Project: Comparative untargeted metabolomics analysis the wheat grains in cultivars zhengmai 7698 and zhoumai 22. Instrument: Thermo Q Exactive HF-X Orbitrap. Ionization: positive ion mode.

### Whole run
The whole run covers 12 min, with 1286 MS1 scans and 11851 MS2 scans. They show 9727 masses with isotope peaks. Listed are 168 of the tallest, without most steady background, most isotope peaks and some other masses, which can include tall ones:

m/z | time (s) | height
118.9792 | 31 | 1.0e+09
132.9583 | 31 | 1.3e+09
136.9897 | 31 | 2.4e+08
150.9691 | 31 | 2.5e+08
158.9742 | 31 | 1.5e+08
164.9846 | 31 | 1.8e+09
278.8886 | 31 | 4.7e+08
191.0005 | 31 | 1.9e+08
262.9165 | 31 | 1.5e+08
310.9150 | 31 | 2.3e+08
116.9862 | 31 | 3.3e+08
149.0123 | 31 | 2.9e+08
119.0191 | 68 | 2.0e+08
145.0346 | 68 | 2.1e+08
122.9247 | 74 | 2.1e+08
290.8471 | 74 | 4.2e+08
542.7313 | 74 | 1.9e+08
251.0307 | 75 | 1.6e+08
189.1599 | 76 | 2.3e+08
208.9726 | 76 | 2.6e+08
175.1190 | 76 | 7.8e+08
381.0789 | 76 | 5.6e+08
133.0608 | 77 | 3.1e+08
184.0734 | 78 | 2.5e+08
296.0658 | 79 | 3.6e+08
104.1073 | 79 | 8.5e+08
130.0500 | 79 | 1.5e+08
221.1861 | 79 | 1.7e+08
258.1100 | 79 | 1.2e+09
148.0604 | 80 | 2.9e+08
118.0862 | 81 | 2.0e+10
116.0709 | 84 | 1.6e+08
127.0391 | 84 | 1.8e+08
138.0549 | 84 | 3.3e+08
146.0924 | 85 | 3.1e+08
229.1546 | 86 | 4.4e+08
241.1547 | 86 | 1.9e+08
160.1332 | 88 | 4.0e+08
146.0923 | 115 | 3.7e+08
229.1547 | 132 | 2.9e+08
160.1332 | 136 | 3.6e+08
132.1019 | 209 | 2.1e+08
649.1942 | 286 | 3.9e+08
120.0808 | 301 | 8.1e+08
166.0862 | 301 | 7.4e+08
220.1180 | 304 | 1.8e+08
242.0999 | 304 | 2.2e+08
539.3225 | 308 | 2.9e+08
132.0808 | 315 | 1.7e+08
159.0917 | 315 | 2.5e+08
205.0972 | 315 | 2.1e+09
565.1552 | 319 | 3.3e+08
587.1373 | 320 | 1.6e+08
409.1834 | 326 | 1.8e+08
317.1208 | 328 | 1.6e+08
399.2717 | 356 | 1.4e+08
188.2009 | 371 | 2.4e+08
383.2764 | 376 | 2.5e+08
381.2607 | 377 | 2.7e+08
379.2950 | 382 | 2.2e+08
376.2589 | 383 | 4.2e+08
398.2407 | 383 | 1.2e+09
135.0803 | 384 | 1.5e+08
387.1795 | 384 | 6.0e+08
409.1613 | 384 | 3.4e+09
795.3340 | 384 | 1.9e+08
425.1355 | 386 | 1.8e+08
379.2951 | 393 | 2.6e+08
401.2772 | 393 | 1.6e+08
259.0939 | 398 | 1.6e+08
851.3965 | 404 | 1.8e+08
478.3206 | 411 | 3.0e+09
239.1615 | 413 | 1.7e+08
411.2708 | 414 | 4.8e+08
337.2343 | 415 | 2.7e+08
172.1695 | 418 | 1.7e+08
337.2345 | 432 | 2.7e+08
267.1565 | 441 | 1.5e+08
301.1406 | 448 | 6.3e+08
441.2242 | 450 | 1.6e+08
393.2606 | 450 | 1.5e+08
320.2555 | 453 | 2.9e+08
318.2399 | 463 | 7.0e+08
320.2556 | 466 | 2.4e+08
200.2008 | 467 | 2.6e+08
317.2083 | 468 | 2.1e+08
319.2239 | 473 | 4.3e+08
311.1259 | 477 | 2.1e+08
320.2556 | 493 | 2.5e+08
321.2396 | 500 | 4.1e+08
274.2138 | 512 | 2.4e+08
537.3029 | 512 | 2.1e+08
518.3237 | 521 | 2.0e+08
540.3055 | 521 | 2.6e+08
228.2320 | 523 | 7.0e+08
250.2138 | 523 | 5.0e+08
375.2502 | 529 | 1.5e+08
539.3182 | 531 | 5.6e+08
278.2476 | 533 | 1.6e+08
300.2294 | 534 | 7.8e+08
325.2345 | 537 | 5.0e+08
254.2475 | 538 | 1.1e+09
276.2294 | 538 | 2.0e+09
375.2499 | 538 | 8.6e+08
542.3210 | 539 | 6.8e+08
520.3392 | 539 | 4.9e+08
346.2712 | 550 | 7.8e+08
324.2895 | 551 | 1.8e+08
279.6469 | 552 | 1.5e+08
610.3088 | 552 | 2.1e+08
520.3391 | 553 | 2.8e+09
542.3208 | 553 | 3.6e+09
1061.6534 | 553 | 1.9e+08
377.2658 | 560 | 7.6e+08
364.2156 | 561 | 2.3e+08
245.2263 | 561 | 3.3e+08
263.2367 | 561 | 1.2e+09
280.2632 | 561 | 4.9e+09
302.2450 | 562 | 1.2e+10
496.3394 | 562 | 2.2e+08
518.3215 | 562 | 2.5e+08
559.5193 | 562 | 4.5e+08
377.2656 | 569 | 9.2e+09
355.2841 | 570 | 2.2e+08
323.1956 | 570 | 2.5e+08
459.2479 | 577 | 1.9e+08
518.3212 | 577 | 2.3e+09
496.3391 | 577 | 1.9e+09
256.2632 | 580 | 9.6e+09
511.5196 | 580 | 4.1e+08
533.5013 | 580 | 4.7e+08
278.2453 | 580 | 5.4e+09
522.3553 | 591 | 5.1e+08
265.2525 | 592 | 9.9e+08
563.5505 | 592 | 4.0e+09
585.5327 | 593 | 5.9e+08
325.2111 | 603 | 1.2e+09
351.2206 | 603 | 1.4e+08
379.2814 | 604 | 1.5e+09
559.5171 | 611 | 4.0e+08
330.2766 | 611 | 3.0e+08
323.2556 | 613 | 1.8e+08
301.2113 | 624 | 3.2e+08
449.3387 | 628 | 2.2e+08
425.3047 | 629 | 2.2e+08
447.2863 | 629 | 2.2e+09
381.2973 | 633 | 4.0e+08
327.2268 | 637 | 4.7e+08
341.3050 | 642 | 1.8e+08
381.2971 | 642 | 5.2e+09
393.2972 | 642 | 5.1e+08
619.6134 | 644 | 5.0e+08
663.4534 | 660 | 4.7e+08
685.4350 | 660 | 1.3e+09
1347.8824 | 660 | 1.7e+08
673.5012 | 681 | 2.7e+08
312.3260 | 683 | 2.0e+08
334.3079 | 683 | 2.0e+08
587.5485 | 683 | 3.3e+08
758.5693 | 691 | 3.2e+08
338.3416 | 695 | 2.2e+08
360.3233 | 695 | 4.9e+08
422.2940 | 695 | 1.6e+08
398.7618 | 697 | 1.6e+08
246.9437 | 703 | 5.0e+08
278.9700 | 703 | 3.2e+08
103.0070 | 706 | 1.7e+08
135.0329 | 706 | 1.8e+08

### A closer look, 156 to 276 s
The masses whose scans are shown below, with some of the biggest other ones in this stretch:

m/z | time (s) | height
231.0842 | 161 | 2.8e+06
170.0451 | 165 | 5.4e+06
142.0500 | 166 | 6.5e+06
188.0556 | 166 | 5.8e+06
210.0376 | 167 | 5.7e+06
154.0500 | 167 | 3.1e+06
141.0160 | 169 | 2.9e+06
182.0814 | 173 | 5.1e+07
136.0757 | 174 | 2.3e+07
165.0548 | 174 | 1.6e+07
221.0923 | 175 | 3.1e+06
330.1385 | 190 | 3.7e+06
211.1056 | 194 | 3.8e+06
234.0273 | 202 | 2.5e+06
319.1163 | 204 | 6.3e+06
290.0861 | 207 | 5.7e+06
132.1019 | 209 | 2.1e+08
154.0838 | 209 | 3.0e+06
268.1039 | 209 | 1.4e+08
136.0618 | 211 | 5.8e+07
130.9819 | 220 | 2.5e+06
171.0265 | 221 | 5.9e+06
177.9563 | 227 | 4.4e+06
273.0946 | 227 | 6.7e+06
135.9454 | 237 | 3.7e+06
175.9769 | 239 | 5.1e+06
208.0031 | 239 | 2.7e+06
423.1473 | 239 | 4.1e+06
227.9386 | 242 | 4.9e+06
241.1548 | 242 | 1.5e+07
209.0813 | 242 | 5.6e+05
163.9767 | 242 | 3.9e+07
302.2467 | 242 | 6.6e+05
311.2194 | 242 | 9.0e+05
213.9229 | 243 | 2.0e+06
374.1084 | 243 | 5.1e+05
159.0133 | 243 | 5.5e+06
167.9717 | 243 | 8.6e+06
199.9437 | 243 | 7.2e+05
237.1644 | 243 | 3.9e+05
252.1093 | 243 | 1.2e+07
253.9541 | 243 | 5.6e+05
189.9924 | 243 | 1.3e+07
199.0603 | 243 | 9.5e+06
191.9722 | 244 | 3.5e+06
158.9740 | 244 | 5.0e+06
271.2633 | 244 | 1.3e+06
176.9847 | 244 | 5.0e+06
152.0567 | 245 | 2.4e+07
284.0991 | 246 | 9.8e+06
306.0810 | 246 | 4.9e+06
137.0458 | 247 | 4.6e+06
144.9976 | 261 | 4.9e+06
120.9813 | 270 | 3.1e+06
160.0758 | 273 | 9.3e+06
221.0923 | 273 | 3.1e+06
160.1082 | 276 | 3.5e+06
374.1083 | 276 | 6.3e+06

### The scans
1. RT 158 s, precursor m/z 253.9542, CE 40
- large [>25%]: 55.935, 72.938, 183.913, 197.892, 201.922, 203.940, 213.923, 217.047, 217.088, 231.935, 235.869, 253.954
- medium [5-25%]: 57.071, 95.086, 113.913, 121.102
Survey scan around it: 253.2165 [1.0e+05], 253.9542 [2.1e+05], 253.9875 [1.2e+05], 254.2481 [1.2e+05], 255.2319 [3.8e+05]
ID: Reads as inorganic or metal-containing ion. (p = 0.65) The spectrum may be mixed.

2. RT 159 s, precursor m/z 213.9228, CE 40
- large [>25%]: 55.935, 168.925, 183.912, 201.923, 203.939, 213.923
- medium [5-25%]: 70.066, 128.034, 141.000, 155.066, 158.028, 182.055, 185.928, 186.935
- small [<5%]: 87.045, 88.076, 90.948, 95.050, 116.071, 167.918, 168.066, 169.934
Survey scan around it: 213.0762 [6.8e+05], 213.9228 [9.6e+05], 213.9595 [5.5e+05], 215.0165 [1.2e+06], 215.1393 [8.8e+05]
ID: Reads as inorganic or metal-containing ion. (p = 0.80) The spectrum may be mixed.

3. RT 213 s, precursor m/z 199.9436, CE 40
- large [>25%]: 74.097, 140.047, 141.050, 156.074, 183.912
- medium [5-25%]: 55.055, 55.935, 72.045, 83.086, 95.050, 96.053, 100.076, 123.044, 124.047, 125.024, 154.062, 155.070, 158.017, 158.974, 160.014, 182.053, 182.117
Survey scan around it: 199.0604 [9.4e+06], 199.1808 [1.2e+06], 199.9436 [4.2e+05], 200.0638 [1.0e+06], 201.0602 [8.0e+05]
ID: Not annotated. The spectrum may be mixed.

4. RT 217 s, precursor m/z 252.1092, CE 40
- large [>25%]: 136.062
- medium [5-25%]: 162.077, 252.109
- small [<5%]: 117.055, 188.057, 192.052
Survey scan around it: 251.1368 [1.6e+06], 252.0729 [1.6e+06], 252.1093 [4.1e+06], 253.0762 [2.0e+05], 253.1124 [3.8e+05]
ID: Likely Deoxyadenosine, Nc1ncnc2c1ncn2C1CC(O)C(CO)O1 or a close isomer (C10H13N5O3, [M+H]+). (p = 0.70). Likely class: Purine nucleosides.
Annotated peaks: 252.109: precursor; 162.077: C7H8N5+; 136.062: C5H6N5+

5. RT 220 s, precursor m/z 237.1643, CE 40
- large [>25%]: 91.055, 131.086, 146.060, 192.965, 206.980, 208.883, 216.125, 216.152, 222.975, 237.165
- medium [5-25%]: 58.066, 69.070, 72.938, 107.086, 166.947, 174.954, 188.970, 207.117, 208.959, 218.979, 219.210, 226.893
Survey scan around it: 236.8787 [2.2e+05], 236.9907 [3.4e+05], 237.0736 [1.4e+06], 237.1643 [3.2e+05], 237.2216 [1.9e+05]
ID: Fragments with one fitting formula: 131.086 C10H11+, 107.086 C8H11+, 91.055 C7H7+, 58.066 C3H8N+. Possible markers: 91.055 (benzyl or tropylium). The spectrum may be mixed.

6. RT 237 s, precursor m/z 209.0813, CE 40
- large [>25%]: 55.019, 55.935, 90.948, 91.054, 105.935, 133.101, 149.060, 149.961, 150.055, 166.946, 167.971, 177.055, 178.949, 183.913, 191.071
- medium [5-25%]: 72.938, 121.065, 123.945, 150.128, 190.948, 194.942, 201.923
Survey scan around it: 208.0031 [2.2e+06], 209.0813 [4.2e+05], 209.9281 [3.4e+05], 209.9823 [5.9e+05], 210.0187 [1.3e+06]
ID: Neutral losses: CH4O to 177.055, C2H4O2 to 149.060. Fragments with one fitting formula: 133.101 C10H13+, 121.065 C8H9O+, 91.054 C7H7+, 55.019 C3H3O+. Possible markers: 91.054 (benzyl or tropylium). The spectrum may be mixed.

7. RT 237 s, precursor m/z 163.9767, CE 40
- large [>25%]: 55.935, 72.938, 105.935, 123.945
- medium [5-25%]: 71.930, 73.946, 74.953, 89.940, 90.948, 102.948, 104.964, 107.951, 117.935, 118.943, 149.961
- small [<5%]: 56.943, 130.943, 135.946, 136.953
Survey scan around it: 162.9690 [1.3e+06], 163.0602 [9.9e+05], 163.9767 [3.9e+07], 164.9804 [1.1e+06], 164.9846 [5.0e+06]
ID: Reads as inorganic or metal-containing ion. (p = 0.80)

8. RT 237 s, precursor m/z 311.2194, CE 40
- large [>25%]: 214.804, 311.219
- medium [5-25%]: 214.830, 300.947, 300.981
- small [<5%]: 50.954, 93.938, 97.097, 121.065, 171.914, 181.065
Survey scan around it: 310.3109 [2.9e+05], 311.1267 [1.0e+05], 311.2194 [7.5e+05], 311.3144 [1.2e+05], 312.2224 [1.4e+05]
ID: Ion formula probably C16H32NaO4+. This ion alone may not settle the call.

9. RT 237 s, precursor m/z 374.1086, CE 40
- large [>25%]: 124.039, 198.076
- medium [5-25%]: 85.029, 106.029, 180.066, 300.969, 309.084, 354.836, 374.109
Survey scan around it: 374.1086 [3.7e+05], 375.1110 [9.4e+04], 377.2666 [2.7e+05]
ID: Composition C15H20NO10+; not identified further. (p = 1.00). Likely class: Organooxygen compounds.
Annotated peaks: 374.109: precursor; 198.076: C9H12NO4+; 180.066: C9H10NO3+; 124.039: C6H6NO2+; 106.029: C6H4NO+; 85.029: C4H5O2+

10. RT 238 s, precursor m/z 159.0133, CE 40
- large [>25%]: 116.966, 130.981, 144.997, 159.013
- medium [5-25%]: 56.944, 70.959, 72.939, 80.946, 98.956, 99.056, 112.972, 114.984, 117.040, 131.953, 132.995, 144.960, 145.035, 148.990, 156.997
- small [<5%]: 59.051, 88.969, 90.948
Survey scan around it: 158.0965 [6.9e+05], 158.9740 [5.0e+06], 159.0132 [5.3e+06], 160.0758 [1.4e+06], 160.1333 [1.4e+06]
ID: Reads as inorganic or metal-containing ion. (p = 0.80) The spectrum may be mixed.

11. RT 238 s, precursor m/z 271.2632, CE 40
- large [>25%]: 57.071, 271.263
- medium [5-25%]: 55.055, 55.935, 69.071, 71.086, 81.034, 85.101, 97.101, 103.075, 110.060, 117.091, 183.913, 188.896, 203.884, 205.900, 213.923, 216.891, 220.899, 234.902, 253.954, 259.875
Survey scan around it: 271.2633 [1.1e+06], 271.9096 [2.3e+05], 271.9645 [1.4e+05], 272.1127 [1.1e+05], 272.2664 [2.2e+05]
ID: Likely formula C17H34O2 ([M+H]+, ion C17H35O2+).

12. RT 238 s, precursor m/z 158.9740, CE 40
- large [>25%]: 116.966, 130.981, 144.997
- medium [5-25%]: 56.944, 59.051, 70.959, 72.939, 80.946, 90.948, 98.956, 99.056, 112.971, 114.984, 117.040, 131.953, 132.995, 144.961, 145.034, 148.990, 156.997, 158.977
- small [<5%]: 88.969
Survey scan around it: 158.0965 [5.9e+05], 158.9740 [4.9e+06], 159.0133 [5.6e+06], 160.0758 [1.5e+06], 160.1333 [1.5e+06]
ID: Reads as inorganic or metal-containing ion. (p = 0.80) The spectrum may be mixed.

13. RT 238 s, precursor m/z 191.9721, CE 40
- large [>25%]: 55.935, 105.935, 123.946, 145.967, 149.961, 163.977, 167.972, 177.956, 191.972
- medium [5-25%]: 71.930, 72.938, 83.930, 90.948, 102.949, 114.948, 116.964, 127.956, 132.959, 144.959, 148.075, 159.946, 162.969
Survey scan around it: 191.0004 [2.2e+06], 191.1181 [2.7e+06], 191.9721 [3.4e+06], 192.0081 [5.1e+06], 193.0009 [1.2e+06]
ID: Reads as inorganic or metal-containing ion. (p = 0.80) The spectrum may be mixed.

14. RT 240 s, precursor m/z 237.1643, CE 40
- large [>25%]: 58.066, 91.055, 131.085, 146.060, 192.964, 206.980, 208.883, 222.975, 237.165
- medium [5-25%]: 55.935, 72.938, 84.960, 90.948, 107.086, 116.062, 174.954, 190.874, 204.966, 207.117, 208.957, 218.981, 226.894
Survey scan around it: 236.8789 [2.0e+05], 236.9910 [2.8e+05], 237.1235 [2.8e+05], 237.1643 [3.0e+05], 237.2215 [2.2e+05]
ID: Ion formula probably C18H21+. This spectrum alone may not be enough to confirm it. The spectrum may be mixed.

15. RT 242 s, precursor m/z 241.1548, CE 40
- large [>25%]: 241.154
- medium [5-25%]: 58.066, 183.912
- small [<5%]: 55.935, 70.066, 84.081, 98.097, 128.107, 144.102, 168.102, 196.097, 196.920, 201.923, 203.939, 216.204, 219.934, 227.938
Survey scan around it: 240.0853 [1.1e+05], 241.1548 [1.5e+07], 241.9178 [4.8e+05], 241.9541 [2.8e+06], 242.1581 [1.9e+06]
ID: Ion formula probably C12H21N2O3+. (p = 0.62).
Candidates for C12H21N2O3 [M]+, with the chance of each: N,N-dimethyl-prolyl-proline, C[N+]1(C)CCCC1C(=O)N1CCCC1C(=O)O, p=0.41; none of these, p=0.59
Annotated peaks: 241.154: precursor; 196.097: C10H14NO3+; 168.102: C9H14NO2+; 144.102: C7H14NO2+; 128.107: C7H14NO+; 98.097: C6H12N+; 84.081: C5H10N+; 70.066: C4H8N+; 58.066: C3H8N+

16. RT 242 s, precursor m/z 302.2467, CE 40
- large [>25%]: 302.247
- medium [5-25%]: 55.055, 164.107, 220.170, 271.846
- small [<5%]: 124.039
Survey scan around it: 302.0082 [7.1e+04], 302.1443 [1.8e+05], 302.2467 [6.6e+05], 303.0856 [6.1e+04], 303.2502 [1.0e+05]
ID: Ion formula probably C20H32NO+. A better scan would help confirm this. (p = 0.71).
Candidates for C20H31NO [M+H]+, with the chance of each: 3-(4-tert-butylphenyl)-N-cyclohexyl-N-methylpropanamide, CN(C(=O)CCc1ccc(C(C)(C)C)cc1)C1CCCCC1, p=0.09; 7-cyclohexyliminodispiro[5.1.58.16]tetradecan-14-one, O=C1C2(CCCCC2)C(=NC2CCCCC2)C12CCCCC2, p=0.04; CCc1cc(C(C)(C)C)cc(C=NC2CCCCC2)c1OC, p=0.03; none of these, p=0.84
Annotated peaks: 302.247: precursor; 220.170: C14H22NO+; 164.107: C10H14NO+; 55.055: C4H7+

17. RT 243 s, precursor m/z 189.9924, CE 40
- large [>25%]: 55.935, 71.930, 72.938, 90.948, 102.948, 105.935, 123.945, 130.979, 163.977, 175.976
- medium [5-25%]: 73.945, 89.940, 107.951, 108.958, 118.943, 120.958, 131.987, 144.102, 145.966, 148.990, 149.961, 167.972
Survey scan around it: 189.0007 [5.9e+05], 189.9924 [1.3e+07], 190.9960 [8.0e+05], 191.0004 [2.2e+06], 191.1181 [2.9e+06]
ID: Reads as inorganic or metal-containing ion. (p = 0.80)

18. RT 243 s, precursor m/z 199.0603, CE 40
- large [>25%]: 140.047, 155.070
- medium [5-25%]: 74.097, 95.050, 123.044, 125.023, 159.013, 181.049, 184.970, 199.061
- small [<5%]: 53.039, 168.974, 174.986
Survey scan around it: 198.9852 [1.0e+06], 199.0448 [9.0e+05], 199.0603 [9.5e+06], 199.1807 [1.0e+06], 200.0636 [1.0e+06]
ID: C9H10O5, seen as [M+H]+. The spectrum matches Syringic acid, COc1cc(C(=O)O)cc(OC)c1O (MSI level 2). Belongs to Benzenoids > Benzene and substituted derivatives.
Annotated peaks: 199.061: precursor; 181.049: C9H9O4+; 155.070: C8H11O3+; 140.047: C7H8O3+•; 125.023: C6H5O3+; 123.044: C7H7O2+; 95.050: C6H7O+; 53.039: C4H5+

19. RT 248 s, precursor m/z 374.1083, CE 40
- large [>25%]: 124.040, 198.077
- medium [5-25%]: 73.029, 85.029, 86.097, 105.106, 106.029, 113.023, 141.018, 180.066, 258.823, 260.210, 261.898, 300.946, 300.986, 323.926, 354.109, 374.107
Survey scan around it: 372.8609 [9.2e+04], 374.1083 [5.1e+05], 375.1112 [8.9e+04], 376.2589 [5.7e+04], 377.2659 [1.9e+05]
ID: Composition C15H20NO10+; not identified further. (p = 1.00). Likely class: Organooxygen compounds.
Annotated peaks: 374.107: precursor; 198.077: C9H12NO4+; 180.066: C9H10NO3+; 141.018: C6H5O4+; 124.040: C6H6NO2+; 113.023: C5H5O3+; 106.029: C6H4NO+; 86.097: C5H12N+; 85.029: C4H5O2+; 73.029: C3H5O2+

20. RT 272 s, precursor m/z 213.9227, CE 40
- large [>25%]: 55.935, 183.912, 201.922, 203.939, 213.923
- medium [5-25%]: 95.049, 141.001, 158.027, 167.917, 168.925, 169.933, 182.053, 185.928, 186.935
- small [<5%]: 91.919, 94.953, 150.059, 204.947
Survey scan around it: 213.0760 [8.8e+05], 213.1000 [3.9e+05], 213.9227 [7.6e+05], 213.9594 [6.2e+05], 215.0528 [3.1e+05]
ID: Reads as inorganic or metal-containing ion. (p = 0.80) The spectrum may be mixed.

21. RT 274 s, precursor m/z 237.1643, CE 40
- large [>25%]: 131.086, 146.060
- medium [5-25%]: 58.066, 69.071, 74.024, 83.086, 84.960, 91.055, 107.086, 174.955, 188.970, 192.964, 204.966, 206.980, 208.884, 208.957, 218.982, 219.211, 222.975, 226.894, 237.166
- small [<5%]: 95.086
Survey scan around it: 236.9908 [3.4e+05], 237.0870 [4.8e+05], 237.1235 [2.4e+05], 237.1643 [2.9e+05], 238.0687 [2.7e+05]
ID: Fragments with one fitting formula: 131.086 C10H11+, 107.086 C8H11+, 91.055 C7H7+, 58.066 C3H8N+. The spectrum may be mixed.

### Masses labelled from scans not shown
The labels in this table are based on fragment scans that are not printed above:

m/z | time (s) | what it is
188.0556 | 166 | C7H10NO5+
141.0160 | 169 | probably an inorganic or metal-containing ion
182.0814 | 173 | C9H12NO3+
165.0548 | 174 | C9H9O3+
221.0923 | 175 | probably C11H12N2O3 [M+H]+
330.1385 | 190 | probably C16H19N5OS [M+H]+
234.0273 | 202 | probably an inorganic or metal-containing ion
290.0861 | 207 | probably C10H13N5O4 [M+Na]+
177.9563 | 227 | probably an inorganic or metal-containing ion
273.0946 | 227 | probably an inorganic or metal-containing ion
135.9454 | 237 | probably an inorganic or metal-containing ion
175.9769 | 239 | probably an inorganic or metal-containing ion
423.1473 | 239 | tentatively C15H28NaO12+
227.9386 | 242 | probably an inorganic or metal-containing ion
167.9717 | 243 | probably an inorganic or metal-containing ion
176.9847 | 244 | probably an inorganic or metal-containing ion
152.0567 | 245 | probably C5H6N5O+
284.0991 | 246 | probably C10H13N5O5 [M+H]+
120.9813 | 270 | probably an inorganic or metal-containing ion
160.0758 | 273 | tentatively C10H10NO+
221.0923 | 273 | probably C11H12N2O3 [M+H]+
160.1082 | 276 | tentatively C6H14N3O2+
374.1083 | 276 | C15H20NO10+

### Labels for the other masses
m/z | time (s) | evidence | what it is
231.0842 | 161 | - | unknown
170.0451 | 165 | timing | probably [M+H-H2O]+ of the molecule that gives 188.0556 (C7H9NO5)
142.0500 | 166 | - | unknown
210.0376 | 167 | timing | probably [M+Na]+ of the molecule that gives 188.0556 (C7H9NO5)
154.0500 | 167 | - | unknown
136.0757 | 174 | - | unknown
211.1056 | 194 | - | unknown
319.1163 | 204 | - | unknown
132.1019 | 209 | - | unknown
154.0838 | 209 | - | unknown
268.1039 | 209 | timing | probably [M+H]+ of the molecule that gives 290.0861 (C10H13N5O4)
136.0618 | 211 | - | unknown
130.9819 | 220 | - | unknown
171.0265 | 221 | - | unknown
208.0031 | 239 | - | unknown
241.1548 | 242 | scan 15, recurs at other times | tentatively C12H21N2O3+ (perhaps background, or a peak's tail)
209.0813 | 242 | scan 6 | unknown
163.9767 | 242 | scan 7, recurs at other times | probably an inorganic or metal-containing ion (perhaps background, or a peak's tail)
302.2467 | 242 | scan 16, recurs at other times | tentatively C20H32NO+ (perhaps background, or a peak's tail)
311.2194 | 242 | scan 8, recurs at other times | tentatively C16H32NaO4+ (perhaps background, or a peak's tail)
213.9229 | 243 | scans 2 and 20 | probably an inorganic or metal-containing ion
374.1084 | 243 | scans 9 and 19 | C15H20NO10+
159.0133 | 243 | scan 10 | probably an inorganic or metal-containing ion
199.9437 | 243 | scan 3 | unknown
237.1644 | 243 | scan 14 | tentatively C18H21+ (the spectrum may be mixed)
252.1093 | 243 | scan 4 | likely Deoxyadenosine or an isomer, C10H13N5O3 [M+H]+
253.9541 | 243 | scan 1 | probably an inorganic or metal-containing ion
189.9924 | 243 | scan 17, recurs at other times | probably an inorganic or metal-containing ion (perhaps background, or a peak's tail)
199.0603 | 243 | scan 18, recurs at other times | putatively Syringic acid, C9H10O5 [M+H]+ (perhaps background, or a peak's tail)
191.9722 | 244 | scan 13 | probably an inorganic or metal-containing ion
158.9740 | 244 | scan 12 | probably an inorganic or metal-containing ion
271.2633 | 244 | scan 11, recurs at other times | probably C17H34O2 [M+H]+ (perhaps background, or a peak's tail)
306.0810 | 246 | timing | probably [M+Na]+ of the molecule that gives 284.0991 (C10H13N5O5)
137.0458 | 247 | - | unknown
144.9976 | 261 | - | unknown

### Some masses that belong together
- At 166 s, 3 masses probably come from one molecule, C7H9NO5: 188.0556 [M+H]+, 210.0376 [M+Na]+ and 170.0451 [M+H-H2O]+.
- At 207 s, 2 masses probably come from one molecule, C10H13N5O4: 290.0861 [M+Na]+ and 268.1039 [M+H]+.
- At 246 s, 2 masses probably come from one molecule, C10H13N5O5: 284.0991 [M+H]+ and 306.0810 [M+Na]+.